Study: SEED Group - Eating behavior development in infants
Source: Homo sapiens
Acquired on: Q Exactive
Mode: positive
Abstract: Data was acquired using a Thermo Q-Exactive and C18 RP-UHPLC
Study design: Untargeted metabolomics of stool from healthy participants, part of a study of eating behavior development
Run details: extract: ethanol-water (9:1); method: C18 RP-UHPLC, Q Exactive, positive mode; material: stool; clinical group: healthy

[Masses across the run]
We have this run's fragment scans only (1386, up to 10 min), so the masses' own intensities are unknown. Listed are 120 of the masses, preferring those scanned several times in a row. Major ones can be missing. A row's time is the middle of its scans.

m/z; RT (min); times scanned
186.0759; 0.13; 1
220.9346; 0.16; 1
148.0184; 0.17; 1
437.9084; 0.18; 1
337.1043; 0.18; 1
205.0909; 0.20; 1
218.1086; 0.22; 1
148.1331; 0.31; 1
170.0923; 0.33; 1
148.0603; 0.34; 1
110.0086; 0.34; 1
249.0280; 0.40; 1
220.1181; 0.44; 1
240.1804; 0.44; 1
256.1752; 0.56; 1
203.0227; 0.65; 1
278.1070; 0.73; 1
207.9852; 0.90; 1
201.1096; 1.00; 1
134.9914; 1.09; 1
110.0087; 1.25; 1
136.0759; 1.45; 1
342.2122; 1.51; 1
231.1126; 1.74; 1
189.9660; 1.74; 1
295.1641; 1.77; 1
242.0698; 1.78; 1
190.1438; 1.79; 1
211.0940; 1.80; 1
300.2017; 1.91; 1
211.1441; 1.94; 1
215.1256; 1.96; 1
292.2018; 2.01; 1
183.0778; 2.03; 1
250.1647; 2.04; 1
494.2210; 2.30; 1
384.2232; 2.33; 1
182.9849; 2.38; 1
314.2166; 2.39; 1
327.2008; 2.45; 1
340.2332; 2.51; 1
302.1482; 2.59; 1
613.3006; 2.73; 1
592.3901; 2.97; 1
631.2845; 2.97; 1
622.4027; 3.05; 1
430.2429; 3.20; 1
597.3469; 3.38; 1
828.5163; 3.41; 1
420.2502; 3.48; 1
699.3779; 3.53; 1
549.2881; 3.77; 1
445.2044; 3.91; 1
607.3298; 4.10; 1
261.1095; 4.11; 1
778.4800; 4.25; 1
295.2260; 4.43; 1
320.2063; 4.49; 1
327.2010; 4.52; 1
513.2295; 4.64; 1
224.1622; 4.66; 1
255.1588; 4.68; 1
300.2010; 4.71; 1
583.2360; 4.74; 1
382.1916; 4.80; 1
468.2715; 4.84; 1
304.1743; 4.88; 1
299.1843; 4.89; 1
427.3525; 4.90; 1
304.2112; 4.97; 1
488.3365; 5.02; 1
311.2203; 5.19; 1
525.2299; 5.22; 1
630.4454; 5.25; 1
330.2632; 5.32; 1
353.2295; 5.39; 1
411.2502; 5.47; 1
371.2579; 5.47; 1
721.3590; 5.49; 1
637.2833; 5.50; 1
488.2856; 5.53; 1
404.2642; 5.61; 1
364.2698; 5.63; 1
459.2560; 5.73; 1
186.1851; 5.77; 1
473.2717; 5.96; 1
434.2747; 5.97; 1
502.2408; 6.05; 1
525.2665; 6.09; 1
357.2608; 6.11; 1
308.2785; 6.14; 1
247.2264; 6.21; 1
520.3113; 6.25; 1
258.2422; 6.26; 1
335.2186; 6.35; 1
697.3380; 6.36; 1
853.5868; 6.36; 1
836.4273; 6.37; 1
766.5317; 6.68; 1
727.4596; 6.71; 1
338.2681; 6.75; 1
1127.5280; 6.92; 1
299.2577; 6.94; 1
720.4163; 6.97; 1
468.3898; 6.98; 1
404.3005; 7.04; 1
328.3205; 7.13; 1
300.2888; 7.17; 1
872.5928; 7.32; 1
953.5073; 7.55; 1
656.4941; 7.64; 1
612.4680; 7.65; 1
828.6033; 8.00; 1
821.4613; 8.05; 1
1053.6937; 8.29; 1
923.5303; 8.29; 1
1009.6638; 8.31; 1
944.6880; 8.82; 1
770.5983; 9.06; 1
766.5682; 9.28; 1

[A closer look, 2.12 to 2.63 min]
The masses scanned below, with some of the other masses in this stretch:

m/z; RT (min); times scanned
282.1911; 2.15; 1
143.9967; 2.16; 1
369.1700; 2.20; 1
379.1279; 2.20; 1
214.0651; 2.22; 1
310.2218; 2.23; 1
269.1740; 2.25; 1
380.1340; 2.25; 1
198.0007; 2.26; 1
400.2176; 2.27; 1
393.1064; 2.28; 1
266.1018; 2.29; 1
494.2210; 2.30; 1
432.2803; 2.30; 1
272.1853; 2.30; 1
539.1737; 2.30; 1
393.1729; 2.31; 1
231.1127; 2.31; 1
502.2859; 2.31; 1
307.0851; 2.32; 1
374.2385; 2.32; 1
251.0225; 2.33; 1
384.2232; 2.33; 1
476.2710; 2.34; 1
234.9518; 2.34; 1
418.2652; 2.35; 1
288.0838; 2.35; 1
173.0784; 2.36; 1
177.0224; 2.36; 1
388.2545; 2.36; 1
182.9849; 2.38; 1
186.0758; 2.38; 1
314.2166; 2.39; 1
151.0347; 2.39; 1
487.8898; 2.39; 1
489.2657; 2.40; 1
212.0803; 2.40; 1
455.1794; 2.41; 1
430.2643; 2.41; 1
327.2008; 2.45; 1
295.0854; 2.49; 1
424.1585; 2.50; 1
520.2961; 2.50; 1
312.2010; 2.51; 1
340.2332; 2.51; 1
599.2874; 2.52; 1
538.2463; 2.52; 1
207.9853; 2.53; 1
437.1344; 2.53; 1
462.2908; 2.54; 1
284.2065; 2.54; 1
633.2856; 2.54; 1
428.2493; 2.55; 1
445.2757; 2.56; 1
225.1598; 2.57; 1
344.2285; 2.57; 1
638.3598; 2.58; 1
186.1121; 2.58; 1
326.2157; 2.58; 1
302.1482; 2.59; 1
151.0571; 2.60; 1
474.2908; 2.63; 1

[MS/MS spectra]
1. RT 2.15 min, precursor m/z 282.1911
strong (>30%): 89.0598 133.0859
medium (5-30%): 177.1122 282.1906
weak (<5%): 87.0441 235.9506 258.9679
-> [M+NH4]+ of C12H24O6, probably 18-Crown-6, C1COCCOCCOCCOCCOCCO1. (p = 0.79). Class: Organooxygen compounds.
Ranked candidates for C12H24O6 [M+NH4]+: 18-Crown-6, C1COCCOCCOCCOCCOCCO1: 0.79; none of these: 0.21
Fragment ions: 87.0441: C4H7O2+; 89.0598: C4H9O2+; 177.1122: C8H17O4+; 282.1906: precursor

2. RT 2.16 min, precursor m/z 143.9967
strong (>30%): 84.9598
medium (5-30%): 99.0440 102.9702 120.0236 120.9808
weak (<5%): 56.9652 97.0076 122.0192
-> Reads as inorganic or metal-containing ion. (p = 0.80)

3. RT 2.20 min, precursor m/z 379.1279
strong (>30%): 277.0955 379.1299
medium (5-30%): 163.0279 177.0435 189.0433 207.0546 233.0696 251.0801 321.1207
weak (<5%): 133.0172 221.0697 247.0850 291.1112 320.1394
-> Reads as metal adduct ion. (p = 0.52)

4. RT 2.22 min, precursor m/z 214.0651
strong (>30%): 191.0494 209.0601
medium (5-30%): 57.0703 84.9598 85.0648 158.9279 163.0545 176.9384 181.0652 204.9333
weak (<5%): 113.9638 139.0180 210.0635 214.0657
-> Reads as calcium adduct ion (CaC10H12N3+). (p = 0.71)

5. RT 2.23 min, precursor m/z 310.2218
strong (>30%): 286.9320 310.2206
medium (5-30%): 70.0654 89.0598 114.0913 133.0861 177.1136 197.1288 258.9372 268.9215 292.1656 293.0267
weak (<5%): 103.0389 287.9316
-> Best ion formula, uncertain: C14H32NO6+. This scan alone may not settle the call.

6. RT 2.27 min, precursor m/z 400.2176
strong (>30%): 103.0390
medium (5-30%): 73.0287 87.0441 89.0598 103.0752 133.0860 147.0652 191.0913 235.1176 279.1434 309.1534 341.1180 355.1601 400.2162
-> Likely formula C16H30O10 ([M+NH4]+, ion C16H34NO10+). (p = 0.80).
Fragment ions: 73.0287: C3H5O2+; 87.0441: C4H7O2+; 89.0598: C4H9O2+; 103.0390: C4H7O3+; 103.0752: C5H11O2+; 147.0652: C6H11O4+; 191.0913: C8H15O5+; 235.1176: C10H19O6+; 279.1434: C12H23O7+; 309.1534: C13H25O8+ loss of C3H9NO2; 355.1601: C14H27O10+ loss of C2H7N; 400.2162: precursor

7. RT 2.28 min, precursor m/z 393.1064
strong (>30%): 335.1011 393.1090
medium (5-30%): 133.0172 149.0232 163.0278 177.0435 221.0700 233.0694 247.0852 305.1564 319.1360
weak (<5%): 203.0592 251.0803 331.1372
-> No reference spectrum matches. No formula scored well.

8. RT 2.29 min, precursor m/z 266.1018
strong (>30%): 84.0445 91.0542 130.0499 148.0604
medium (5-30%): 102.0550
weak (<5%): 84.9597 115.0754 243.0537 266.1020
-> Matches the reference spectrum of N-Phenylacetylglutamic acid. Formula C13H15NO5, ion [M+H]+, structure O=C(O)CCC(NC(=O)Cc1ccccc1)C(=O)O. (Organic acids and derivatives / Carboxylic acids and derivatives).
Fragment ions: 84.0445: C4H6NO+; 91.0542: C7H7+ benzyl/tropylium; 102.0550: C4H8NO2+; 130.0499: C5H8NO3+; 148.0604: C5H10NO4+; 266.1020: precursor

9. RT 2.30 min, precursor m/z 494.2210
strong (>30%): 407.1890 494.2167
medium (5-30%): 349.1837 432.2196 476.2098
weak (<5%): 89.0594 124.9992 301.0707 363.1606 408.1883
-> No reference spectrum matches. No formula scored well. Neutral losses: H2O to 476.2098. Small ions: 89.0594 C4H9O2+.

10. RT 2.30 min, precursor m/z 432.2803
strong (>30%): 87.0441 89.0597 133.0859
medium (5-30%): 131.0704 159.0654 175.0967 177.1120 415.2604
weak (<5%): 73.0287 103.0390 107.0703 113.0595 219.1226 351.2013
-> [M+NH4]+ of C18H38O10, probably Nonaethylene glycol, OCCOCCOCCOCCOCCOCCOCCOCCOCCO. (p = 0.85). Class: Organooxygen compounds.
Ranked candidates for C18H38O10 [M+NH4]+: Nonaethylene glycol, OCCOCCOCCOCCOCCOCCOCCOCCOCCO: 0.85; none of these: 0.15
Fragment ions: 87.0441: C4H7O2+; 89.0597: C4H9O2+; 103.0390: C4H7O3+; 113.0595: C6H9O2+; 131.0704: C6H11O3+; 159.0654: C7H11O4+; 175.0967: C8H15O4+; 177.1120: C8H17O4+

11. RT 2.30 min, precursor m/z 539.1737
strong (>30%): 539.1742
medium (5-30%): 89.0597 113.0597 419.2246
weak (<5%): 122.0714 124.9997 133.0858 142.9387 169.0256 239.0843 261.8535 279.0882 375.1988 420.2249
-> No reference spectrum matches. No formula scored well. Small ions: 113.0597 C6H9O2+, 89.0597 C4H9O2+.

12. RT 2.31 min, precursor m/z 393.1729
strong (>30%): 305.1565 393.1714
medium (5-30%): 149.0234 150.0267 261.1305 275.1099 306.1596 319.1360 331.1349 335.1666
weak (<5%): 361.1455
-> Best ion formula, uncertain: C15H30NaO10+. (p = 0.63).
Fragment ions: 149.0234: C8H5O3+; 261.1305: C10H22NaO6+; 275.1099: C10H20NaO7+; 305.1565: C12H26NaO7+ loss of C3H4O3; 319.1360: C12H24NaO8+ loss of C3H6O2; 331.1349: C13H24NaO8+ loss of C2H6O2; 335.1666: C13H28NaO8+ loss of C2H2O2; 393.1714: precursor

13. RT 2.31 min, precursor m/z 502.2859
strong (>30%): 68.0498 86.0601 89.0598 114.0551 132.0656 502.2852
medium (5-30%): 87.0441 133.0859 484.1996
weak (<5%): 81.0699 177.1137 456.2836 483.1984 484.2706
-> Likely formula C21H43NO12 ([M+H]+, ion C21H44NO12+). (p = 0.70).
Fragment ions: 68.0498: C4H6N+; 81.0699: C6H9+; 86.0601: C4H8NO+; 87.0441: C4H7O2+; 89.0598: C4H9O2+; 114.0551: C5H8NO2+; 132.0656: C5H10NO3+; 502.2852: precursor

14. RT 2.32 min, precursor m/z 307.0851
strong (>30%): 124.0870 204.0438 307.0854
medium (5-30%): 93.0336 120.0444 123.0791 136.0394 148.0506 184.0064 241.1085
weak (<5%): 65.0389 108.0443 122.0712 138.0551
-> [M+H]+ of C13H14N4O3S, probably Cc1cc(C)nc(NS(=O)(=O)c2ccc(NC=O)cc2)n1. (p = 0.73). Class: Benzene and substituted derivatives.
Ranked candidates for C13H14N4O3S [M+H]+: Cc1cc(C)nc(NS(=O)(=O)c2ccc(NC=O)cc2)n1: 0.73; none of these: 0.27
Fragment ions: 65.0389: C5H5+; 93.0336: C6H5O+; 108.0443: C6H6NO+; 120.0444: C7H6NO+; 122.0712: C6H8N3+; 123.0791: C6H9N3+•; 124.0870: C6H10N3+; 136.0394: C7H6NO2+; 138.0551: C7H8NO2+; 148.0506: C7H6N3O+; 184.0064: C7H6NO3S+; 204.0438: C6H10N3O3S+; 241.1085: C13H13N4O+ loss of H2O2S; 307.0854: precursor

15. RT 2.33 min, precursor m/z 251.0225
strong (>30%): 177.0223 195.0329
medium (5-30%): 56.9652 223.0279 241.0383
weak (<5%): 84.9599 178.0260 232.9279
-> Reads as calcium adduct ion (CaC10H11O5+). (p = 0.95)

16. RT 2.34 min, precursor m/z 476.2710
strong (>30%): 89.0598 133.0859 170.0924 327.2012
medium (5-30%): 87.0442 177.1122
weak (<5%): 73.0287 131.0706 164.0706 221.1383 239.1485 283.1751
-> Likely formula C19H38O12 ([M+NH4]+, ion C19H42NO12+). (p = 0.78).
Ranked candidates for C19H38O12 [M+NH4]+: OCCOCCOCCOCCOCCOCCOCCOC1OCC(O)C(O)C1O (in silico): 0.14; OCCOCCOCCOCCOCCOCCOCCOC1OC(CO)C(O)C1O (in silico): 0.03; none of these: 0.83
Fragment ions: 73.0287: C3H5O2+; 87.0442: C4H7O2+; 89.0598: C4H9O2+; 177.1122: C8H17O4+; 327.2012: C14H31O8+

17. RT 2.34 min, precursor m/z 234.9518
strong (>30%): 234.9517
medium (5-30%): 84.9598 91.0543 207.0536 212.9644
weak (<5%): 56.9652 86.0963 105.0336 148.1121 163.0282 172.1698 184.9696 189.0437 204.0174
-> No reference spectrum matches. No formula scored well.

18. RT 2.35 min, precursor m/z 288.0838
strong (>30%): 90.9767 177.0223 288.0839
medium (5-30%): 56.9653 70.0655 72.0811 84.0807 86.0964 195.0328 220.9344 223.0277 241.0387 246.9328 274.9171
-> Elutes with scan 8, and the two masses fit one molecule, C13H15NO5, as [M+H]+ there and [M+Na]+ here. The ion is then C13H15NNaO5+.

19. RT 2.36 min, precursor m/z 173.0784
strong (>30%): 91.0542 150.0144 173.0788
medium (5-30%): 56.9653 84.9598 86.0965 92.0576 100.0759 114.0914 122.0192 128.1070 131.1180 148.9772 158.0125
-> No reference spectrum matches. No formula scored well. Small ions: 100.0759 C5H10NO+.

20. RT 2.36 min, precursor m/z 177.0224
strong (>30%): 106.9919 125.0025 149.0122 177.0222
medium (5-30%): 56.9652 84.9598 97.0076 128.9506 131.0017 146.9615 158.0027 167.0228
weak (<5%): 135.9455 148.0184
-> Reads as calcium adduct ion (CaC8H9O2+). (p = 0.59)

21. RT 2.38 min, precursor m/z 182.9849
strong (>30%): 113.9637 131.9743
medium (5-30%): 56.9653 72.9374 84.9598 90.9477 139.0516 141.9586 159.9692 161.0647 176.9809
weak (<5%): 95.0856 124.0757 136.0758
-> Reads as inorganic or metal-containing ion. (p = 0.80)

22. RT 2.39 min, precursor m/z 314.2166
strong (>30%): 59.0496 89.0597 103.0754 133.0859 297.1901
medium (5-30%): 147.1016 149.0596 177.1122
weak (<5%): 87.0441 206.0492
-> [M+NH4]+ of C13H28O7, probably hexaethylene glycol monomethyl ether, COCCOCCOCCOCCOCCOCCO. (p = 0.78). Class: Organooxygen compounds.
Ranked candidates for C13H28O7 [M+NH4]+: hexaethylene glycol monomethyl ether, COCCOCCOCCOCCOCCOCCO: 0.78; none of these: 0.22
Fragment ions: 59.0496: C3H7O+; 89.0597: C4H9O2+; 103.0754: C5H11O2+; 147.1016: C7H15O3+; 149.0596: C9H9O2+; 297.1901: C13H29O7+ loss of NH3

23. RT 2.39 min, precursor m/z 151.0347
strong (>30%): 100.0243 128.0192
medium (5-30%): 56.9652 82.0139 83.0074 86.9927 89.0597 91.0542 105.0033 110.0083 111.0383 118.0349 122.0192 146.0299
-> Reads as magnesium adduct ion (MgC5H7N2O2+). This scan alone may not settle the call. (p = 0.75)

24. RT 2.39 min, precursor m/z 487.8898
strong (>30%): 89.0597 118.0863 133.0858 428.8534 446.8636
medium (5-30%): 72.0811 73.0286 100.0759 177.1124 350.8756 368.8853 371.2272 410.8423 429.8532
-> Reads as inorganic or metal-containing ion. (p = 0.80)

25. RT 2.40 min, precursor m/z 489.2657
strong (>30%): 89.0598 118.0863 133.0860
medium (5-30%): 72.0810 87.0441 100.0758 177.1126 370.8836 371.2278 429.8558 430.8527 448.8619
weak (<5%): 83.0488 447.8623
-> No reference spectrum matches. No formula scored well. Small ions: 118.0863 C5H12NO2+, 100.0758 C5H10NO+, 89.0598 C4H9O2+, 87.0441 C4H7O2+, 72.0810 C4H10N+.

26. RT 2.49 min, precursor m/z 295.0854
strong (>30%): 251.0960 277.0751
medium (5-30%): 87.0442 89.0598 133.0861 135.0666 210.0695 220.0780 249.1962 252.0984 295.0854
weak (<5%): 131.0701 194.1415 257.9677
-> Likely formula C12H14N4O3S ([M+H]+, ion C12H15N4O3S+). (p = 0.86).
Fragment ions: 87.0442: C4H7O2+; 131.0701: C6H11O3+; 135.0666: C6H7N4+; 210.0695: C9H12N3OS+ loss of C3H3NO2; 251.0960: C11H15N4OS+ loss of CO2; 277.0751: C12H13N4O2S+ loss of H2O; 295.0854: precursor

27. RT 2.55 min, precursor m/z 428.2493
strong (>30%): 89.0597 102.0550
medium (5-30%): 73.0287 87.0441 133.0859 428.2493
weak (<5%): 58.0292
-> Likely formula C18H37NO10 ([M+H]+, ion C18H38NO10+). (p = 0.89).
Ranked candidates for C18H37NO10 [M+H]+: NC(=O)COCCOCCOCCOCCOCCOCCOCCOCCO (in silico): 0.06; CNC(=O)OCCOCCOCCOCCOCCOCCOCCOCCO (in silico): 0.06; none of these: 0.88
Fragment ions: 73.0287: C3H5O2+; 87.0441: C4H7O2+; 89.0597: C4H9O2+; 102.0550: C4H8NO2+; 428.2493: precursor

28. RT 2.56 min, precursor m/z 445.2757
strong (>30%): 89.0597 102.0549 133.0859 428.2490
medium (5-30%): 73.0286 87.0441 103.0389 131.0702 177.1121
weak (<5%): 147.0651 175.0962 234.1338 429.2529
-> Appears at about the same time as scan 27, and the two masses fit one molecule, C18H37NO10, as [M+H]+ there and [M+NH4]+ here. So this ion is probably C18H41N2O10+.
Fragment ions: 73.0286: C3H5O2+; 87.0441: C4H7O2+; 89.0597: C4H9O2+; 102.0549: C4H8NO2+; 103.0389: C4H7O3+; 131.0702: C6H11O3+; 177.1121: C8H17O4+; 428.2490: C18H38NO10+ loss of NH3

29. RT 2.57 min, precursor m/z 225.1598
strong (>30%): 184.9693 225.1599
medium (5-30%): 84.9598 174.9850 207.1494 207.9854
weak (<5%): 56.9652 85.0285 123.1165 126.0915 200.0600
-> The ion is C12H21N2O2+. This scan alone may not settle the call. Much of the strong signal is not assigned to this ion.

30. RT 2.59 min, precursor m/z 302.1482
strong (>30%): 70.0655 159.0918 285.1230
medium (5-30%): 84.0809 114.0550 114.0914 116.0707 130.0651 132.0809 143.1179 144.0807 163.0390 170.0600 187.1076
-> [M+H]+ of C16H19N3O3; probably trp-pro, NC(Cc1c[nH]c2ccccc12)C(=O)N1CCCC1C(=O)O or a near isomer. (p = 0.89). Class: Carboxylic acids and derivatives.
Fragment ions: 70.0655: C4H8N+; 84.0809: C5H10N+; 114.0550: C5H8NO2+; 114.0914: C6H12NO+; 116.0707: C5H10NO2+; 130.0651: C9H8N+; 132.0809: C9H10N+; 143.1179: C7H15N2O+; 144.0807: C10H10N+; 159.0918: C10H11N2+; 163.0390: C9H7O3+; 170.0600: C11H8NO+; 187.1076: C8H15N2O3+; 285.1230: C16H17N2O3+ loss of NH3

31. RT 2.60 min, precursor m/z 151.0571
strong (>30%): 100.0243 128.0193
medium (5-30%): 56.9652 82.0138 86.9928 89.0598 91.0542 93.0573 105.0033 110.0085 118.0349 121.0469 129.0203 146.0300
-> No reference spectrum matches. No formula scored well. Neutral losses: CH2O to 121.0469. Small ions: 91.0542 C7H7+.

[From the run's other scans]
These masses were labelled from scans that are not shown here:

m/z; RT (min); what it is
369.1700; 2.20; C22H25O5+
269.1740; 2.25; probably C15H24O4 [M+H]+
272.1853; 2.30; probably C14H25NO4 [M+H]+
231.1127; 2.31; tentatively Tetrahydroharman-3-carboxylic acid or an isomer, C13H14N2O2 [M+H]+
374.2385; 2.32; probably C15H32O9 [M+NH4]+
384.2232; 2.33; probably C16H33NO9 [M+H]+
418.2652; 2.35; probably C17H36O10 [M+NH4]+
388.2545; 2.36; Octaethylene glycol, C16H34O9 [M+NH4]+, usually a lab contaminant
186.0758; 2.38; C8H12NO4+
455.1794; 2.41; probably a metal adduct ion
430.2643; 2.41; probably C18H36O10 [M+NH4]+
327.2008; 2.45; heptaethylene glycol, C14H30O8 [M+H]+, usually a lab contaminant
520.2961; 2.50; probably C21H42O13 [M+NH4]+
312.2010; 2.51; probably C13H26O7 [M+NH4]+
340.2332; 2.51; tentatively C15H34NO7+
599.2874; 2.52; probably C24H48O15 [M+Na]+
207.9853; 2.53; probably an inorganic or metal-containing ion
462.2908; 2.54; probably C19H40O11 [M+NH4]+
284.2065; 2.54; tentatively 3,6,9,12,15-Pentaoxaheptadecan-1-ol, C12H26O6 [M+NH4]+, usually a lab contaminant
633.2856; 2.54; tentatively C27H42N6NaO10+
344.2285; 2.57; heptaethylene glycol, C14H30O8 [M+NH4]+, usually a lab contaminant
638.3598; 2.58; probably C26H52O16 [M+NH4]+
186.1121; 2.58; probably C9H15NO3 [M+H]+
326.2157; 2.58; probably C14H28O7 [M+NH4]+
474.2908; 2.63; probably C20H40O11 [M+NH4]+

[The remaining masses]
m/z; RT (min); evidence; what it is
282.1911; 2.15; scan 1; likely 18-Crown-6, C12H24O6 [M+NH4]+, usually a lab contaminant
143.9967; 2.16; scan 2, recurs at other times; probably an inorganic or metal-containing ion (perhaps background, or a peak's tail)
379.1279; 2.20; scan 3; probably a metal adduct ion
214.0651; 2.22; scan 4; probably a calcium adduct ion
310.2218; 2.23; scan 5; tentatively C14H32NO6+
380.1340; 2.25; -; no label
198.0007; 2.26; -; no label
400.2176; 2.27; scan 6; probably C16H30O10 [M+NH4]+
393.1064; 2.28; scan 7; no label
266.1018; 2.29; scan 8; putatively N-Phenylacetylglutamic acid, C13H15NO5 [M+H]+
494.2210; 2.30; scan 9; no label
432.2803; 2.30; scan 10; likely Nonaethylene glycol, C18H38O10 [M+NH4]+, usually a lab contaminant
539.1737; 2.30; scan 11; no label
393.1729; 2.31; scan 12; tentatively C15H30NaO10+
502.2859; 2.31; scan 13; probably C21H43NO12 [M+H]+
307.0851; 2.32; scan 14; likely Cc1cc(C)nc(NS(=O)(=O)c2ccc(NC=O)cc2)n1, C13H14N4O3S [M+H]+
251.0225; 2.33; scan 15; probably a calcium adduct ion
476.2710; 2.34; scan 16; probably C19H38O12 [M+NH4]+
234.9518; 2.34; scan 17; no label
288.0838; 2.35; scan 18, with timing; probably [M+Na]+ of the molecule that gives 266.1018 (putatively N-Phenylacetylglutamic acid)
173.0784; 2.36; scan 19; no label
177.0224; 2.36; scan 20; probably a calcium adduct ion
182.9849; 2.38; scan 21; probably an inorganic or metal-containing ion
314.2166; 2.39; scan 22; likely hexaethylene glycol monomethyl ether, C13H28O7 [M+NH4]+, usually a lab contaminant
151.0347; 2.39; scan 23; probably a magnesium adduct ion
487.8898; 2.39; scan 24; probably an inorganic or metal-containing ion
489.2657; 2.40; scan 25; no label
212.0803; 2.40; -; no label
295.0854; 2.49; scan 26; probably C12H14N4O3S [M+H]+
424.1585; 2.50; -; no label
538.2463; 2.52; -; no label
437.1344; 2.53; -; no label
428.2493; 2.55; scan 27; probably C18H37NO10 [M+H]+
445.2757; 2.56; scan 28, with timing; probably [M+NH4]+ of the molecule that gives 428.2493 (C18H37NO10)
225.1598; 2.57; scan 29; probably C12H21N2O2+ (the spectrum may be mixed)
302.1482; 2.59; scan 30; likely trp-pro or an isomer, C16H19N3O3 [M+H]+
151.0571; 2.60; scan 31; no label

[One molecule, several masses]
- At 2.29 min, 2 masses probably come from one molecule, putatively N-Phenylacetylglutamic acid (C13H15NO5): 266.1018 [M+H]+ and 288.0838 [M+Na]+.
- At 2.55 min, 2 masses probably come from one molecule, C18H37NO10: 428.2493 [M+H]+ and 445.2757 [M+NH4]+.